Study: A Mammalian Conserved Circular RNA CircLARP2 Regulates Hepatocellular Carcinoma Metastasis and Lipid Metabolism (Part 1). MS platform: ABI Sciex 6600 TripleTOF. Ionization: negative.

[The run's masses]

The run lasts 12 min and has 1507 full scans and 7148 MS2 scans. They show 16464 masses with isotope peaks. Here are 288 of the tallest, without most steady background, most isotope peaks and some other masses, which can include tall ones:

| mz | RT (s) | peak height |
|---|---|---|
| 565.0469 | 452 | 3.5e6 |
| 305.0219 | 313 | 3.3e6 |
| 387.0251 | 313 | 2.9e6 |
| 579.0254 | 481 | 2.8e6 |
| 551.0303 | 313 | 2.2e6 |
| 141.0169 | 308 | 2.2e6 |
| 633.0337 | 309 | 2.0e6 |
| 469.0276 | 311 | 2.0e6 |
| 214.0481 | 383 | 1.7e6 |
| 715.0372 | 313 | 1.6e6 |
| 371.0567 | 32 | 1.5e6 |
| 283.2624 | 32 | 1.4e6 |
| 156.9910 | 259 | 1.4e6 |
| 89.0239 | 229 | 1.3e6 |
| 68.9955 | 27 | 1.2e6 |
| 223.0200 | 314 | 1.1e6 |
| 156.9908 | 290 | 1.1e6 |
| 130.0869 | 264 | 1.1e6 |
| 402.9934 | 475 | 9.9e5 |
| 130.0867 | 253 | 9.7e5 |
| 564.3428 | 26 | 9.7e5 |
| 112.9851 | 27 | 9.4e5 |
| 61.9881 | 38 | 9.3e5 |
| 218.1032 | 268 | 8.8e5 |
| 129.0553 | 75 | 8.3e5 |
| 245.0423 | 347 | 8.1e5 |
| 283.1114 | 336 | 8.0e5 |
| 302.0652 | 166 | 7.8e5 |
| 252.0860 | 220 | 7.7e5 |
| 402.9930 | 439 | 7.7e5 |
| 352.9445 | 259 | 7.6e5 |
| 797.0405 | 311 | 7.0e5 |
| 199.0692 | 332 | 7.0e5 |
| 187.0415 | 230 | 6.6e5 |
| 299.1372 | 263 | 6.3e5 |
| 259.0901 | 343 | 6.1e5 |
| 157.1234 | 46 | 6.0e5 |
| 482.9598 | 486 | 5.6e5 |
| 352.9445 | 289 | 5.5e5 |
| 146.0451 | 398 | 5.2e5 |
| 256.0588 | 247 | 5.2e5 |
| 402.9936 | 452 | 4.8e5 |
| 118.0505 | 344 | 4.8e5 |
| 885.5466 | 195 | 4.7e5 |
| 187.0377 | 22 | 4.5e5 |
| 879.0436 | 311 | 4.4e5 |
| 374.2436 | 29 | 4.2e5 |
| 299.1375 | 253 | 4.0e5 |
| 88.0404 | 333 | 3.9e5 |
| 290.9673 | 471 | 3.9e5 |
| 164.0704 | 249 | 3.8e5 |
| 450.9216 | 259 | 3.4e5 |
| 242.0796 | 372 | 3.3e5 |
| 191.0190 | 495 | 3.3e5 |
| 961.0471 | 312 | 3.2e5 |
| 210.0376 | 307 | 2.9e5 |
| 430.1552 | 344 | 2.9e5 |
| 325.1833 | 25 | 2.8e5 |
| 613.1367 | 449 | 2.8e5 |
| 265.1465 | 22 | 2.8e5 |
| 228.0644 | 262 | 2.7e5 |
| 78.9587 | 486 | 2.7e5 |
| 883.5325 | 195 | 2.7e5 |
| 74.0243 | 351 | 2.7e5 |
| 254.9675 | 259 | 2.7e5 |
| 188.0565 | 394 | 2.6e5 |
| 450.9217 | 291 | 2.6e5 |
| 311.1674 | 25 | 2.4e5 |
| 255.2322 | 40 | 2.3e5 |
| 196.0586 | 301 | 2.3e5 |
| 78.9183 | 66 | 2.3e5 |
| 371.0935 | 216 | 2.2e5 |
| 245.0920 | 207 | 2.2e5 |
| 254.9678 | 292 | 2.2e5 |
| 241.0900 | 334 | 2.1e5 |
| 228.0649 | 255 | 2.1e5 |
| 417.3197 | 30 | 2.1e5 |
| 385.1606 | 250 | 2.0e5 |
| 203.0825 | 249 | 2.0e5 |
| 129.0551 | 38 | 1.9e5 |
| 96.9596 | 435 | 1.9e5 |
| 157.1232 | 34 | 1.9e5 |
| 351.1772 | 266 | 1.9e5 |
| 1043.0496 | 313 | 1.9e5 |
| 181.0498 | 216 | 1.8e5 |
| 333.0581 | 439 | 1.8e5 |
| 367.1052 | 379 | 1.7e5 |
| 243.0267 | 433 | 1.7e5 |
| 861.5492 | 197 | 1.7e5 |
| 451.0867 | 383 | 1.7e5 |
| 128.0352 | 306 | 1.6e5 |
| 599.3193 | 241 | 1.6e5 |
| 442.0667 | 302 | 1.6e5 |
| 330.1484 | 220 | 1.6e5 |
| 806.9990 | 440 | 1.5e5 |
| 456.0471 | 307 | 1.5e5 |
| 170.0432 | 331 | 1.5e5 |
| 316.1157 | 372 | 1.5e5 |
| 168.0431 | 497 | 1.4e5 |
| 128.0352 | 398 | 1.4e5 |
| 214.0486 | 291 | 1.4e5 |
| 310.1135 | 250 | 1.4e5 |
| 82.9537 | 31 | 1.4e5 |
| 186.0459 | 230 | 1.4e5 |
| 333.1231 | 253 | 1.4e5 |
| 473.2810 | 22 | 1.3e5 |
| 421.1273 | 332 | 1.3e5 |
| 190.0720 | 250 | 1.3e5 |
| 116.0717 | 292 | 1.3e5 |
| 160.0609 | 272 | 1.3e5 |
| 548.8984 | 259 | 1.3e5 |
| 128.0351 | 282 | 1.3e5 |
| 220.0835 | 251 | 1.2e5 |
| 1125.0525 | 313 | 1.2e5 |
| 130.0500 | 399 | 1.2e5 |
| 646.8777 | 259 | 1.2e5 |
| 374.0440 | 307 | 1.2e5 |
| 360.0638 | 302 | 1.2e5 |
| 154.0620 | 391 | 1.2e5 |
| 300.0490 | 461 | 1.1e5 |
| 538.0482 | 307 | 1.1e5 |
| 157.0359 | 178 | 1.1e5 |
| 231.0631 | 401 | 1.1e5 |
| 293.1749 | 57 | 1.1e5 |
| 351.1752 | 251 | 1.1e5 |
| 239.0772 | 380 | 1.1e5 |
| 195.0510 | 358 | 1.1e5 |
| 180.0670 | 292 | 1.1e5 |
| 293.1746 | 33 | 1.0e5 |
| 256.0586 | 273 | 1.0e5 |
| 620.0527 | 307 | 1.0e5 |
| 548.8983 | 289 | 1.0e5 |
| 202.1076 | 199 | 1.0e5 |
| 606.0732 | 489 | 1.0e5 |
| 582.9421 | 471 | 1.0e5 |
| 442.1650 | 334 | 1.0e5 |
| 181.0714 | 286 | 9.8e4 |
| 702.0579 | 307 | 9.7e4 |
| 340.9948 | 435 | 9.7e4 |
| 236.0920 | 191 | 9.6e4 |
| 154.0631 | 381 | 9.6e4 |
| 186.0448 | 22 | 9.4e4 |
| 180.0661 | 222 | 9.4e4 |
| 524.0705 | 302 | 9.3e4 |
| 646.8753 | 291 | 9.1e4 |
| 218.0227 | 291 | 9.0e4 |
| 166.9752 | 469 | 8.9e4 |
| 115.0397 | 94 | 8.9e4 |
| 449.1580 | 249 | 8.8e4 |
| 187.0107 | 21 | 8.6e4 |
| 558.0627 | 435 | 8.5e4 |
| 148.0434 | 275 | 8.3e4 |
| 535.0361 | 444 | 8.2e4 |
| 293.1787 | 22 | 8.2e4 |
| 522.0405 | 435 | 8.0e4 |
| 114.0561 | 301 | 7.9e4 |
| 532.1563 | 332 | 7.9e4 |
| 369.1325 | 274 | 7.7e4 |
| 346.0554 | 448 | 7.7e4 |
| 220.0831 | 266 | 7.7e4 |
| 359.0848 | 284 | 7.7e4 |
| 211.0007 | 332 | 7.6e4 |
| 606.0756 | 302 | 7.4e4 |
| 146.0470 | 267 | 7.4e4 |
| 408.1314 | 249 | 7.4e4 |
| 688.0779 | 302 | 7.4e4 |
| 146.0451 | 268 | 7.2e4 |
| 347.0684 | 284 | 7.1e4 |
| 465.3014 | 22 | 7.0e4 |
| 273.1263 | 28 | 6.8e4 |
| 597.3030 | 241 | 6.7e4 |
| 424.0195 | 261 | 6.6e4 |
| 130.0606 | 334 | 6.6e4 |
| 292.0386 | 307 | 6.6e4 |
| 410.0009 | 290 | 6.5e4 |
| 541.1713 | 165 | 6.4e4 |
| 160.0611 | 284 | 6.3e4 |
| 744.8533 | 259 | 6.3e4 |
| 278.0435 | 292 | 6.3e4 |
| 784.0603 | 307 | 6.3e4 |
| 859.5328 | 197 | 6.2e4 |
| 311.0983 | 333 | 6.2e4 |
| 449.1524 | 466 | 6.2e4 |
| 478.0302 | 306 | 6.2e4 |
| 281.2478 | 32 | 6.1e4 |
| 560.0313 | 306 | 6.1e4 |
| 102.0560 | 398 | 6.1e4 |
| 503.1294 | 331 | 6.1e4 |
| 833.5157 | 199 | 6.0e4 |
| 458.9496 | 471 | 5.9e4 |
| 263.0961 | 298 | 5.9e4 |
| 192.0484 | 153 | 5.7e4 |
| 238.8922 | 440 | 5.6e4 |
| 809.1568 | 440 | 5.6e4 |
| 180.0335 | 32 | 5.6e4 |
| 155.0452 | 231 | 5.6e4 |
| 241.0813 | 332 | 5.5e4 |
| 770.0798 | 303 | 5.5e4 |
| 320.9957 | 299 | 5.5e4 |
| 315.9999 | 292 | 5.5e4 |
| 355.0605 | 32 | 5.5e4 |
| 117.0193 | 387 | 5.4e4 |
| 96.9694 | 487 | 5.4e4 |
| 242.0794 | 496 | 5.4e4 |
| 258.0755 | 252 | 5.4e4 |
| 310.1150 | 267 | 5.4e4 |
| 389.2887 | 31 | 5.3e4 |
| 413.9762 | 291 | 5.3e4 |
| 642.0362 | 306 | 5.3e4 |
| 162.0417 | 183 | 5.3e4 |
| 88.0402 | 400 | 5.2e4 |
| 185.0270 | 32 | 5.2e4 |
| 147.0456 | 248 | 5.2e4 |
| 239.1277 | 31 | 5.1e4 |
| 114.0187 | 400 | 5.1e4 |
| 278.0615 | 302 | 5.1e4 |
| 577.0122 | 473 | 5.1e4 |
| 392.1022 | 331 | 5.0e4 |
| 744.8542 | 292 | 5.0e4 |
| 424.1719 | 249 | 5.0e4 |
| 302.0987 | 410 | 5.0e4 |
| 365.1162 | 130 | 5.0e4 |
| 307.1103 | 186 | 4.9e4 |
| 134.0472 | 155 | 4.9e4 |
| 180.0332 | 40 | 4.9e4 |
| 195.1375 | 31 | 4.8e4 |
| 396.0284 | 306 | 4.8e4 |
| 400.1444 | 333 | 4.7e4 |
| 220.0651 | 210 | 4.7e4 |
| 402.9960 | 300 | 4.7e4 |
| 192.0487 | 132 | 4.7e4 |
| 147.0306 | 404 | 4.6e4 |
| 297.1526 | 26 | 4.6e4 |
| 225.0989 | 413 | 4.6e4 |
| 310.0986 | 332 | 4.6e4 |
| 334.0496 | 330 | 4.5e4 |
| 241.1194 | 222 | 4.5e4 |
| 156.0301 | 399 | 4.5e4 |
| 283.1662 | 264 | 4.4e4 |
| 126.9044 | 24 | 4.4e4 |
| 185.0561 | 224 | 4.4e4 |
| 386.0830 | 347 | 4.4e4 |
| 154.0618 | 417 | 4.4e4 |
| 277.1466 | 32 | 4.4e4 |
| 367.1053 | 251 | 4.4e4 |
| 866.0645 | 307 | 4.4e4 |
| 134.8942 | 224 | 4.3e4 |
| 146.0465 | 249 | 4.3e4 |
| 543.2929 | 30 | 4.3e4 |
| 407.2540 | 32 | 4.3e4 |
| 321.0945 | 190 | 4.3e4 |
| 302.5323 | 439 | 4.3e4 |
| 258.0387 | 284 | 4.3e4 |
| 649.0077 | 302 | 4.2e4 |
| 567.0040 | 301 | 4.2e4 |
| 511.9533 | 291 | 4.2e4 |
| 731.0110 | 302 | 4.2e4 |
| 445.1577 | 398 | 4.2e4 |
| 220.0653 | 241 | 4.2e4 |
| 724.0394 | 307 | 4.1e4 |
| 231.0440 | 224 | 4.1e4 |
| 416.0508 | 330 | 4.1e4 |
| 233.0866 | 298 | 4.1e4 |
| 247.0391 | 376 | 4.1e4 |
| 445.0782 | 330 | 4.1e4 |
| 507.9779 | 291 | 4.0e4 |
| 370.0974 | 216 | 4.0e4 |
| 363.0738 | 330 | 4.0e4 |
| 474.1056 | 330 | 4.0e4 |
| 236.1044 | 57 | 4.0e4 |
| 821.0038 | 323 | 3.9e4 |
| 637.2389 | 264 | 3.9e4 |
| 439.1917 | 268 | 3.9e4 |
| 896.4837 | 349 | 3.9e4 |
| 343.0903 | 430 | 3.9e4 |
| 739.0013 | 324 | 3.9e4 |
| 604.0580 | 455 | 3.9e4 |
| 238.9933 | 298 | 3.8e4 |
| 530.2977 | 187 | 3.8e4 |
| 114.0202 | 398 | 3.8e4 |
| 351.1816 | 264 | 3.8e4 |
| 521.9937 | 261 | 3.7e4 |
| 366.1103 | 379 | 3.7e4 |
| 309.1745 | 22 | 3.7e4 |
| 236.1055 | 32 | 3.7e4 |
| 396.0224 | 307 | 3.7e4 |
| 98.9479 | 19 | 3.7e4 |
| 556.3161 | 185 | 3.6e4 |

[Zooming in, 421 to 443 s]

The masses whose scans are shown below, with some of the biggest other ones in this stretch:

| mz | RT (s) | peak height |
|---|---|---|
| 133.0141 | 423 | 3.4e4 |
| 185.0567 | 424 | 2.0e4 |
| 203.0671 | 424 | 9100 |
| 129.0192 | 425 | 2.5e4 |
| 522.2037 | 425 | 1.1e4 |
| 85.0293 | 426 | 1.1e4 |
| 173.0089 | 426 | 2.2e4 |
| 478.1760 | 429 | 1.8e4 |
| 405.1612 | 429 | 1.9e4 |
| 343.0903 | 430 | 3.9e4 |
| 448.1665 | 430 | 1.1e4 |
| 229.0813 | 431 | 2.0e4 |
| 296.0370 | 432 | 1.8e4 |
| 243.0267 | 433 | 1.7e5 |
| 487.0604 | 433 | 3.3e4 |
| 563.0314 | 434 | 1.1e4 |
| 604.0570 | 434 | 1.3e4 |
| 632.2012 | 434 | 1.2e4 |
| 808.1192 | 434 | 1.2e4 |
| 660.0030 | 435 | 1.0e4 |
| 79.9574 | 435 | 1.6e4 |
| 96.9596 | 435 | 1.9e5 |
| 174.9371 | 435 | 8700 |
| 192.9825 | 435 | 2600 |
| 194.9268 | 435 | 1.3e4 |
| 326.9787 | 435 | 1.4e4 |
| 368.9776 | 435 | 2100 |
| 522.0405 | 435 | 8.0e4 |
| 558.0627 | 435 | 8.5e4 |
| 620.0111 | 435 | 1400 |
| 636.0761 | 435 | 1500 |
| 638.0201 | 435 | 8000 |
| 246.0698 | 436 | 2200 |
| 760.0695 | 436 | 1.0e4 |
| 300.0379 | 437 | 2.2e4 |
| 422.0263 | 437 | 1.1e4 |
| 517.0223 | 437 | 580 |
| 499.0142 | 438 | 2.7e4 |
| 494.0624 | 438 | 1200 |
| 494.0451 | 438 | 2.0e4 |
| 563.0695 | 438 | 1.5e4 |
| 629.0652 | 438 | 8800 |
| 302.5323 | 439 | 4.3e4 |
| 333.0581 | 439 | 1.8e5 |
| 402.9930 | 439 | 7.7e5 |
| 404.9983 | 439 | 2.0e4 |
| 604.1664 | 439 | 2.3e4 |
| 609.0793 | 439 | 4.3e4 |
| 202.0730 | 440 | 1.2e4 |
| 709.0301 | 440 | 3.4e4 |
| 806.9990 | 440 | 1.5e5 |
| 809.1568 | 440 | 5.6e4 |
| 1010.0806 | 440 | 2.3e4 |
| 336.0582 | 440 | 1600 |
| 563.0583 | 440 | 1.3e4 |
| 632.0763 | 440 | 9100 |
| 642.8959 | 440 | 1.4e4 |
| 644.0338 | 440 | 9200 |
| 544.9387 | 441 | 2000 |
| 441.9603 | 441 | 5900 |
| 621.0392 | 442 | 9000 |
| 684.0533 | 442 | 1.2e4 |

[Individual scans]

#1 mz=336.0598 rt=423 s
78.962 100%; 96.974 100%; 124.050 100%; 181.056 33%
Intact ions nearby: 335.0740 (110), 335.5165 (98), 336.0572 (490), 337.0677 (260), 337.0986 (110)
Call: Ion C10H15N3O8P-, likely [M-H]- of C10H16N3O8P; structure open.
Assigned peaks: 124.050: C5H6N3O-
Chance of each structure for C10H16N3O8P [M-H]-: 48% 5-methylcytidine 5'-monophosphate, Cc1cn(C2OC(COP(=O)(O)O)C(O)C2O)c(O)nc1=N | 4% N(3)-methylcytidine 5'-monophosphate, Cn1c(=N)ccn(C2OC(COP(=O)(O)O)C(O)C2O)c1=O | 3% N(4)-methylcytidine 5'-monophosphate, CNc1ccn(C2OC(COP(=O)(O)O)C(O)C2O)c(=O)n1 | 45% other

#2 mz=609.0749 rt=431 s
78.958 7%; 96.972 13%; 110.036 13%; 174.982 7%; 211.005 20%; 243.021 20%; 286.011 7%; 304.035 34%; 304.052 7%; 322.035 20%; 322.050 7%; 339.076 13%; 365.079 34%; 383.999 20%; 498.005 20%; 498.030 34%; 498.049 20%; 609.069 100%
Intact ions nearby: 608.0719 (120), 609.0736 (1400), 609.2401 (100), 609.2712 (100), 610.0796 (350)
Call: Ion formula probably C18H23N6O14P2-.
Assigned peaks: 78.958: O3P- | 498.005: C12H14N5O13P2- | 609.069: precursor

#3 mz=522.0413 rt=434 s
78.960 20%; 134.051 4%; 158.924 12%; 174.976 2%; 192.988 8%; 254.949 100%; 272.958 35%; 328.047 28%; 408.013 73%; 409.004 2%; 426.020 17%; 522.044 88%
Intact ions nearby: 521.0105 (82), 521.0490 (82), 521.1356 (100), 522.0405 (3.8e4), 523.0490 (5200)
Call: Ion C15H18N5O12P2-, likely [M-H]- of C15H19N5O12P2; structure open. Class: Purine nucleotides.
Assigned peaks: 78.960: O3P- | 522.044: precursor
Chance of each structure for C15H19N5O12P2 [M-H]-: 16% Nc1ncnc2c1ncn2C1OC(COP(=O)(O)OP(=O)(O)OCC2C=CC(=O)O2)C(O)C1O (in silico) | 84% other

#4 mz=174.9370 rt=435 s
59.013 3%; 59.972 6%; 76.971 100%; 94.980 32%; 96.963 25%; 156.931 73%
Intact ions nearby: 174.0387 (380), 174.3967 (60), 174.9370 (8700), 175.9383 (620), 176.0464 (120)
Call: Reads as inorganic or metal-containing ion.

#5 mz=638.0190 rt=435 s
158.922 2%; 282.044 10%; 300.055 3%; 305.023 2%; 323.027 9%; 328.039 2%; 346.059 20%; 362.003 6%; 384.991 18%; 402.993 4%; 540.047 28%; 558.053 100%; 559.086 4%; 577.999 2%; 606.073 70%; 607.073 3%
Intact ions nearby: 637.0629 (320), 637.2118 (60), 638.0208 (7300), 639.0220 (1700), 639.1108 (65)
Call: Ion C15H22N5O17P2S-, likely [M-H]- of C15H23N5O17P2S; structure open. Class: Purine nucleotides. A better scan would help confirm this.
Assigned peaks: 540.047: C15H19N5O13PS- | 558.053: C15H21N5O14PS-

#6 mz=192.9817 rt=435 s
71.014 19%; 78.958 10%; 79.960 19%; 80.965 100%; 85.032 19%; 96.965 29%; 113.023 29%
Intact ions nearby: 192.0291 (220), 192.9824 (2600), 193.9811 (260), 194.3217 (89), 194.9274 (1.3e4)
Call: Ion C5H5O6S-, likely [M-H]- of C5H6O6S; structure open.
Assigned peaks: 71.014: C3H3O2- | 80.965: HO3S- | 113.023: C5H5O3-

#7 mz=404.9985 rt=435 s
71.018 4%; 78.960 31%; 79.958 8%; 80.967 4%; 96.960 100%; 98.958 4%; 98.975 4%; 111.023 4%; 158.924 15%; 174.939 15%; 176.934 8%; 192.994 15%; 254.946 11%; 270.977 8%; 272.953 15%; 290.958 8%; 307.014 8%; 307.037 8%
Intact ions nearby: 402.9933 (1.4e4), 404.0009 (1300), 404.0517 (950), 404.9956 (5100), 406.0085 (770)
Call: Reads as inorganic or metal-containing ion.

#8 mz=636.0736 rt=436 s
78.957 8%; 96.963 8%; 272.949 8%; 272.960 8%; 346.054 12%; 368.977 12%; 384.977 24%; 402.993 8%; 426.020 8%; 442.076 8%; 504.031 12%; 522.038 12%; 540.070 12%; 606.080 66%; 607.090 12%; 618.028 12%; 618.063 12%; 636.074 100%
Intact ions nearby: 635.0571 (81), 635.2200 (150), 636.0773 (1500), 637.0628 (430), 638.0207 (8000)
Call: Neutral losses: H2O to 618.063, C5H8O4 to 504.031. Candidate ion formulas, none certain: C19H28NO19P2- 0.38.

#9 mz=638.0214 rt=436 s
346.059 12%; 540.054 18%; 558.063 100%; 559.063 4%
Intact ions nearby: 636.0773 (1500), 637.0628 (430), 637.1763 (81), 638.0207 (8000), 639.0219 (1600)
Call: Ion C15H22N5O17P2S-, likely [M-H]- of C15H23N5O17P2S; structure open. Class: Purine nucleotides. A better scan would help confirm this.
Assigned peaks: 558.063: C15H22N5O14P2-

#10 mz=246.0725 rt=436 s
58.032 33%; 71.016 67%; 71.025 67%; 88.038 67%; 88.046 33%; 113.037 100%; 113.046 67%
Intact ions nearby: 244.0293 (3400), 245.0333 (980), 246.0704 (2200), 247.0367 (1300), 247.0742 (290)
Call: Ion formula probably C8H12N3O6-.
Assigned peaks: 71.016: C3H3O2- | 71.025: C2H3N2O- | 113.037: C4H5N2O2-
Chance of each structure for C8H13N3O6 [M-H]-: 46% Asn-Asp, NC(=O)CC(N)C(=O)NC(CC(=O)O)C(=O)O | 54% other

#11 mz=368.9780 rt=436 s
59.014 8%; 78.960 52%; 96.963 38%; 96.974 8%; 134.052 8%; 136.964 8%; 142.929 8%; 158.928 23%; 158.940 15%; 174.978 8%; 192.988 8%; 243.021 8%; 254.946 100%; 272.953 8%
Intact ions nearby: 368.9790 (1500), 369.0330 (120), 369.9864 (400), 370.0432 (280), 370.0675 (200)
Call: Reads as inorganic or metal-containing ion.

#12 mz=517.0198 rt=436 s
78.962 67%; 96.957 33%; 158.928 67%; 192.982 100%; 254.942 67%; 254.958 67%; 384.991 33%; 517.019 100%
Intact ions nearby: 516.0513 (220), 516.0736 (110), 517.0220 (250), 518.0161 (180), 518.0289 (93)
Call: Reads as inorganic or metal-containing ion.

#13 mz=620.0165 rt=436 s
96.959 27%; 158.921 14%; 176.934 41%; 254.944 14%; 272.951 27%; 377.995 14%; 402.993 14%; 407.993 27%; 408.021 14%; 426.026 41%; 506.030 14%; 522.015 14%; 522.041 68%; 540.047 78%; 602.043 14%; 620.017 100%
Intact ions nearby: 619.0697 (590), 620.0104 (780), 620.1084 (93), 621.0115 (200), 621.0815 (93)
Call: Neutral losses: HPO3 to 540.047, H3PO4 to 522.041.

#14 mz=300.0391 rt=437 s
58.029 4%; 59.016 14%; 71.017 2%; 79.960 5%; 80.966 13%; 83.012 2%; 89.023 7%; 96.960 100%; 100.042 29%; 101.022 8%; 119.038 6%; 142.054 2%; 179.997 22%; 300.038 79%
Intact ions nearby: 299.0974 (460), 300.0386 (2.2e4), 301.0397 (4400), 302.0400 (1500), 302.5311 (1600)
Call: Ion C8H14NO9S-, likely [M-H]- of C8H15NO9S; structure open. Class: Organooxygen compounds.
Assigned peaks: 80.966: HO3S- | 89.023: C3H5O3- | 96.960: HO4S- | 100.042: C4H6NO2- | 179.997: C4H6NO5S- | 300.038: precursor
Chance of each structure for C8H15NO9S [M-H]-: 22% CC(=O)NC1C(O)OC(CO)C(OS(=O)(=O)O)C1O | 12% CC(=O)NC1C(OS(=O)(=O)O)OC(CO)C(O)C1O | 3% N-Acetylglucosamine 6-sulfate, CC(=O)NC1C(O)OC(COS(=O)(=O)O)C(O)C1O | 63% other

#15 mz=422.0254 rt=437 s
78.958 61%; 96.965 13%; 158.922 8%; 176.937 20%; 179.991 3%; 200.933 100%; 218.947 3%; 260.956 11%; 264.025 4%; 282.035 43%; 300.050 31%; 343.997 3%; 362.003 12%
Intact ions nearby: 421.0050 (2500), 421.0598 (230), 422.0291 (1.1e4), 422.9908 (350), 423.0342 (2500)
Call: Reads as inorganic or metal-containing ion.

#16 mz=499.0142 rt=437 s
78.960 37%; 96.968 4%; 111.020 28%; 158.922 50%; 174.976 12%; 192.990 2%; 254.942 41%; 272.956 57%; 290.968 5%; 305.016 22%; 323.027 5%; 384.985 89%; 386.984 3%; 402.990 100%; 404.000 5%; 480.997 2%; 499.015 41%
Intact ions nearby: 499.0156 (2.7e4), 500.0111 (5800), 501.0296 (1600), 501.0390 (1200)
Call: Reads as inorganic or metal-containing ion.

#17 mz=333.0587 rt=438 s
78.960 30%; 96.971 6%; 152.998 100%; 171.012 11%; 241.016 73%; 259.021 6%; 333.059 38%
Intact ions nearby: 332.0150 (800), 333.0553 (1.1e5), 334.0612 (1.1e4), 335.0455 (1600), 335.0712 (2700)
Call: Ion formula probably C9H12F3N2O8-. Another ion of the same compound would help confirm this.
Assigned peaks: 171.012: C4H5F2O5-

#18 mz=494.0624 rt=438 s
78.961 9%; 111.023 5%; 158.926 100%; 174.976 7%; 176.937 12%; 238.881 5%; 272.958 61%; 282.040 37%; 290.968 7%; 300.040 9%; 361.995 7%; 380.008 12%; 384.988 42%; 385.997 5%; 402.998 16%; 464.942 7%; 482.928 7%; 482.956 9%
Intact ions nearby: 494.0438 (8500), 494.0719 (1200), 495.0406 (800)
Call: Reads as inorganic or metal-containing ion.

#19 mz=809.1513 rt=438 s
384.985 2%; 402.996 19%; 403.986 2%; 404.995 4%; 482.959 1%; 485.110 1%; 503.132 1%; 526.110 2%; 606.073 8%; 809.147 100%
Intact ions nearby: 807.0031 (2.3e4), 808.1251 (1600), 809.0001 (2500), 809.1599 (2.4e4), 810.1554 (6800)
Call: Ion formula probably C25H39N4O22P2-.
Assigned peaks: 606.073: C17H26N3O17P2- | 809.147: precursor
Chance of each structure for C25H40N4O22P2 [M-H]-: 24% CC(=O)NC1C(OC2C(O)C(CO)OC(OP(=O)(O)OP(=O)(O)OCC3OC(n4ccc(=O)[nH]c4=O)C(O)C3O)C2NC(C)=O)OC(CO)C(O)C1O | 18% CC(=O)NC1C(OC2C(CO)OC(OP(=O)(O)OP(=O)(O)OCC3OC(n4ccc(=O)[nH]c4=O)C(O)C3O)C(NC(C)=O)C2O)OC(CO)C(O)C1O | 58% other

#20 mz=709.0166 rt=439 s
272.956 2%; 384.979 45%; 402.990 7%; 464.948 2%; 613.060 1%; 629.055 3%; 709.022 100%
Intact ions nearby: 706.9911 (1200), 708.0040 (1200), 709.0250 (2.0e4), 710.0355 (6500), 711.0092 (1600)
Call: Ion C18H24N4O20P3-, likely [M-H]- of C18H25N4O20P3; structure open. Class: Pyrimidine nucleotides.
Assigned peaks: 629.055: C18H23N4O17P2- | 709.022: precursor
Chance of each structure for C18H25N4O20P3 [M-H]-: 28% O=c1ccn(C2OC(COP(=O)(O)OP(=O)(O)OP(=O)(O)OCC3OC(n4ccc(=O)[nH]c4=O)C(O)C3O)C(O)C2O)c(=O)[nH]1 | 15% O=c1ccn(C2OC(COP(=O)(O)OC3C(COP(=O)(O)O)OC(n4ccc(=O)[nH]c4=O)C3O)C(OP(=O)(O)O)C2O)c(=O)[nH]1 | 10% O=c1ccn(C2OC(COP(=O)(OCC3OC(n4ccc(=O)[nH]c4=O)C(O)C3O)OP(=O)(O)OP(=O)(O)O)C(O)C2O)c(=O)[nH]1 | 6% O=c1ccn(C2OC(COP(=O)(O)OC3C(CO)OC(n4ccc(=O)[nH]c4=O)C3OP(=O)(O)OP(=O)(O)O)C(O)C2O)c(=O)[nH]1 | 4% O=c1ccn(C2OC(COP(=O)(O)OP(=O)(O)OC3C(COP(=O)(O)O)OC(n4ccc(=O)[nH]c4=O)C3O)C(O)C2O)c(=O)[nH]1 (in silico) | 37% other

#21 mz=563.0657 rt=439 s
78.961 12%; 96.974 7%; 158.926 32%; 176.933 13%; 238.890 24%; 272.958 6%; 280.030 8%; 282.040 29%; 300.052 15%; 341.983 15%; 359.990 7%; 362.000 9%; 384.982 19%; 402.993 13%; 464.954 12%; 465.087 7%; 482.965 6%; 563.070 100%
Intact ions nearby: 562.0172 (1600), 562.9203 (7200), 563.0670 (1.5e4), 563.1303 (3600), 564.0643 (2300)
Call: Ion C16H25N2O16P2-, likely [M-H]- of C16H26N2O16P2; structure open.

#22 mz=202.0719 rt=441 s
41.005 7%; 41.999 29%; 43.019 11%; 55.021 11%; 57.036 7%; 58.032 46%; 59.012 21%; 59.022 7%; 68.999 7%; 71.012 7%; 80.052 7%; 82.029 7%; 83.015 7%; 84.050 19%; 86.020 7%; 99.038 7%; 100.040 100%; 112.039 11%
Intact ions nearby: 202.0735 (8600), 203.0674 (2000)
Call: Ion C8H12NO5-, likely [M-H]- of C8H13NO5; structure open.
Assigned peaks: 41.999: CNO- | 43.019: C2H3O- | 57.036: C3H5O- | 68.999: C3HO2- | 80.052: C5H6N- | 82.029: C4H4NO- | 83.015: C4H3O2- | 100.040: C4H6NO2- | 112.039: C5H6NO2-

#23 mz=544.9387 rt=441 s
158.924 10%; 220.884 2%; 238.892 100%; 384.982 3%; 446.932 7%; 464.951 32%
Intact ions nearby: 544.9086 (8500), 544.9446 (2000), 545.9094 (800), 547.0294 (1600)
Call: Reads as inorganic or metal-containing ion.

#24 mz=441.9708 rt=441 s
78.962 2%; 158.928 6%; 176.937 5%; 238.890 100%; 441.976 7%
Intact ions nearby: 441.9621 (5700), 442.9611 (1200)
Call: Reads as inorganic or metal-containing ion.

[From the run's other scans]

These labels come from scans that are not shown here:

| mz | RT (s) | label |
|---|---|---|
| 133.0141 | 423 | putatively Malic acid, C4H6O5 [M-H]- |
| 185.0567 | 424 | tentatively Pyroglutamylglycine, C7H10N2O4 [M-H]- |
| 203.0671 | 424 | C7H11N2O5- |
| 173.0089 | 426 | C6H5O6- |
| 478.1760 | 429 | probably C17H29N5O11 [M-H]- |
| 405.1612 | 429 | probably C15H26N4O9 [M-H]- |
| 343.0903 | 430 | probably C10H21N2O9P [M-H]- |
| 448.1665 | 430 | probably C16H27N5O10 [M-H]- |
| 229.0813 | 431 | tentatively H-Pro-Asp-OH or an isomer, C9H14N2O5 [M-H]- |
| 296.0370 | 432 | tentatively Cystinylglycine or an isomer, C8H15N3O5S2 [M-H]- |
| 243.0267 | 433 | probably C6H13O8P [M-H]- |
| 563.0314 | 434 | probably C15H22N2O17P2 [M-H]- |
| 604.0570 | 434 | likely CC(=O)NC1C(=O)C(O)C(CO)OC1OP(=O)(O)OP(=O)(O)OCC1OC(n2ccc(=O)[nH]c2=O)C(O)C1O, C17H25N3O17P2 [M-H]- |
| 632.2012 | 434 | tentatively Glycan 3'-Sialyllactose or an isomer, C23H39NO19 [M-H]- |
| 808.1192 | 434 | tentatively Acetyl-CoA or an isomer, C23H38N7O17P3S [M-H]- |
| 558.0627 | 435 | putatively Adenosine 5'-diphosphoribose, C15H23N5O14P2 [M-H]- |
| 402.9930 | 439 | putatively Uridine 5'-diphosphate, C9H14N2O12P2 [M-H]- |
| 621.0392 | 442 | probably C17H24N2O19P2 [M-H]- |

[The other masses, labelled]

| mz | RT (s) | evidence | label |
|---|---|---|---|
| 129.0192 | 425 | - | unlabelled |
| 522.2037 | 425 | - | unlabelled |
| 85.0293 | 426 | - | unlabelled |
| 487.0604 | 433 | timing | probably [2M-H]- of the molecule that gives 243.0267 (C6H13O8P) |
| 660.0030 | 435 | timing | probably [M+Na-2H]- of the molecule that gives 638.0201 (C15H23N5O17P2S) |
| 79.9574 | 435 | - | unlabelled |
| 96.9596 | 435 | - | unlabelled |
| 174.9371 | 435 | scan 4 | probably an inorganic or metal-containing ion |
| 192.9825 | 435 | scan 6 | probably C5H6O6S [M-H]- |
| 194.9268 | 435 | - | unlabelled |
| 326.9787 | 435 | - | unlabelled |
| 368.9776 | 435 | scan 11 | probably an inorganic or metal-containing ion |
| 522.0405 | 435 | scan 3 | probably C15H19N5O12P2 [M-H]- |
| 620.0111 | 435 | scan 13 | unlabelled |
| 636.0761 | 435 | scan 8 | unlabelled |
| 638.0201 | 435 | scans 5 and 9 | probably C15H23N5O17P2S [M-H]- |
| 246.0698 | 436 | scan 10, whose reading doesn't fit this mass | unlabelled |
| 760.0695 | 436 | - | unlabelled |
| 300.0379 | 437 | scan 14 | probably C8H15NO9S [M-H]- |
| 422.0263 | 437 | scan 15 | probably an inorganic or metal-containing ion |
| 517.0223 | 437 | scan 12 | probably an inorganic or metal-containing ion |
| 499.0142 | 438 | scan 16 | probably an inorganic or metal-containing ion |
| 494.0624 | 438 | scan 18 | probably an inorganic or metal-containing ion |
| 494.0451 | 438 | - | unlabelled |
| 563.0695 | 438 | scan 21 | probably C16H26N2O16P2 [M-H]- |
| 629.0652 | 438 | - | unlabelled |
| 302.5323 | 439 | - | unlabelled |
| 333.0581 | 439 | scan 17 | tentatively C9H12F3N2O8- |
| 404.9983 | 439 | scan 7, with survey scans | probably an isotope peak of 402.9930 |
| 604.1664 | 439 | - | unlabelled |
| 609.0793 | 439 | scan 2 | tentatively C18H23N6O14P2- |
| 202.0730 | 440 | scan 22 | probably C8H13NO5 [M-H]- |
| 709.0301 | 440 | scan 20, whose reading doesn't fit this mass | unlabelled |
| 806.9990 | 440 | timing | probably [2M-H]- of the molecule that gives 402.9930 (putatively Uridine 5'-diphosphate) |
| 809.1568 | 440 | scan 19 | tentatively C25H39N4O22P2- |
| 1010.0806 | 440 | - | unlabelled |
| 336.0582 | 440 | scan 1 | probably C10H16N3O8P [M-H]- |
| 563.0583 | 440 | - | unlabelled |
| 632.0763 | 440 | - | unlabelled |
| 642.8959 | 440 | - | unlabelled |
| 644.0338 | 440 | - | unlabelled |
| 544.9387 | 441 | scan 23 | probably an inorganic or metal-containing ion |
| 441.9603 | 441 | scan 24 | probably an inorganic or metal-containing ion |
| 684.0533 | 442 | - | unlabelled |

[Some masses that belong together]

- At 433 s, 2 masses probably come from one molecule, C6H13O8P: 243.0267 [M-H]- and 487.0604 [2M-H]-.
- At 435 s, 2 masses probably come from one molecule, C15H23N5O17P2S: 638.0201 [M-H]- and 660.0030 [M+Na-2H]-.
- At 439 s, 2 masses probably come from one molecule, putatively Uridine 5'-diphosphate (C9H14N2O12P2): 402.9930 [M-H]- and 806.9990 [2M-H]-.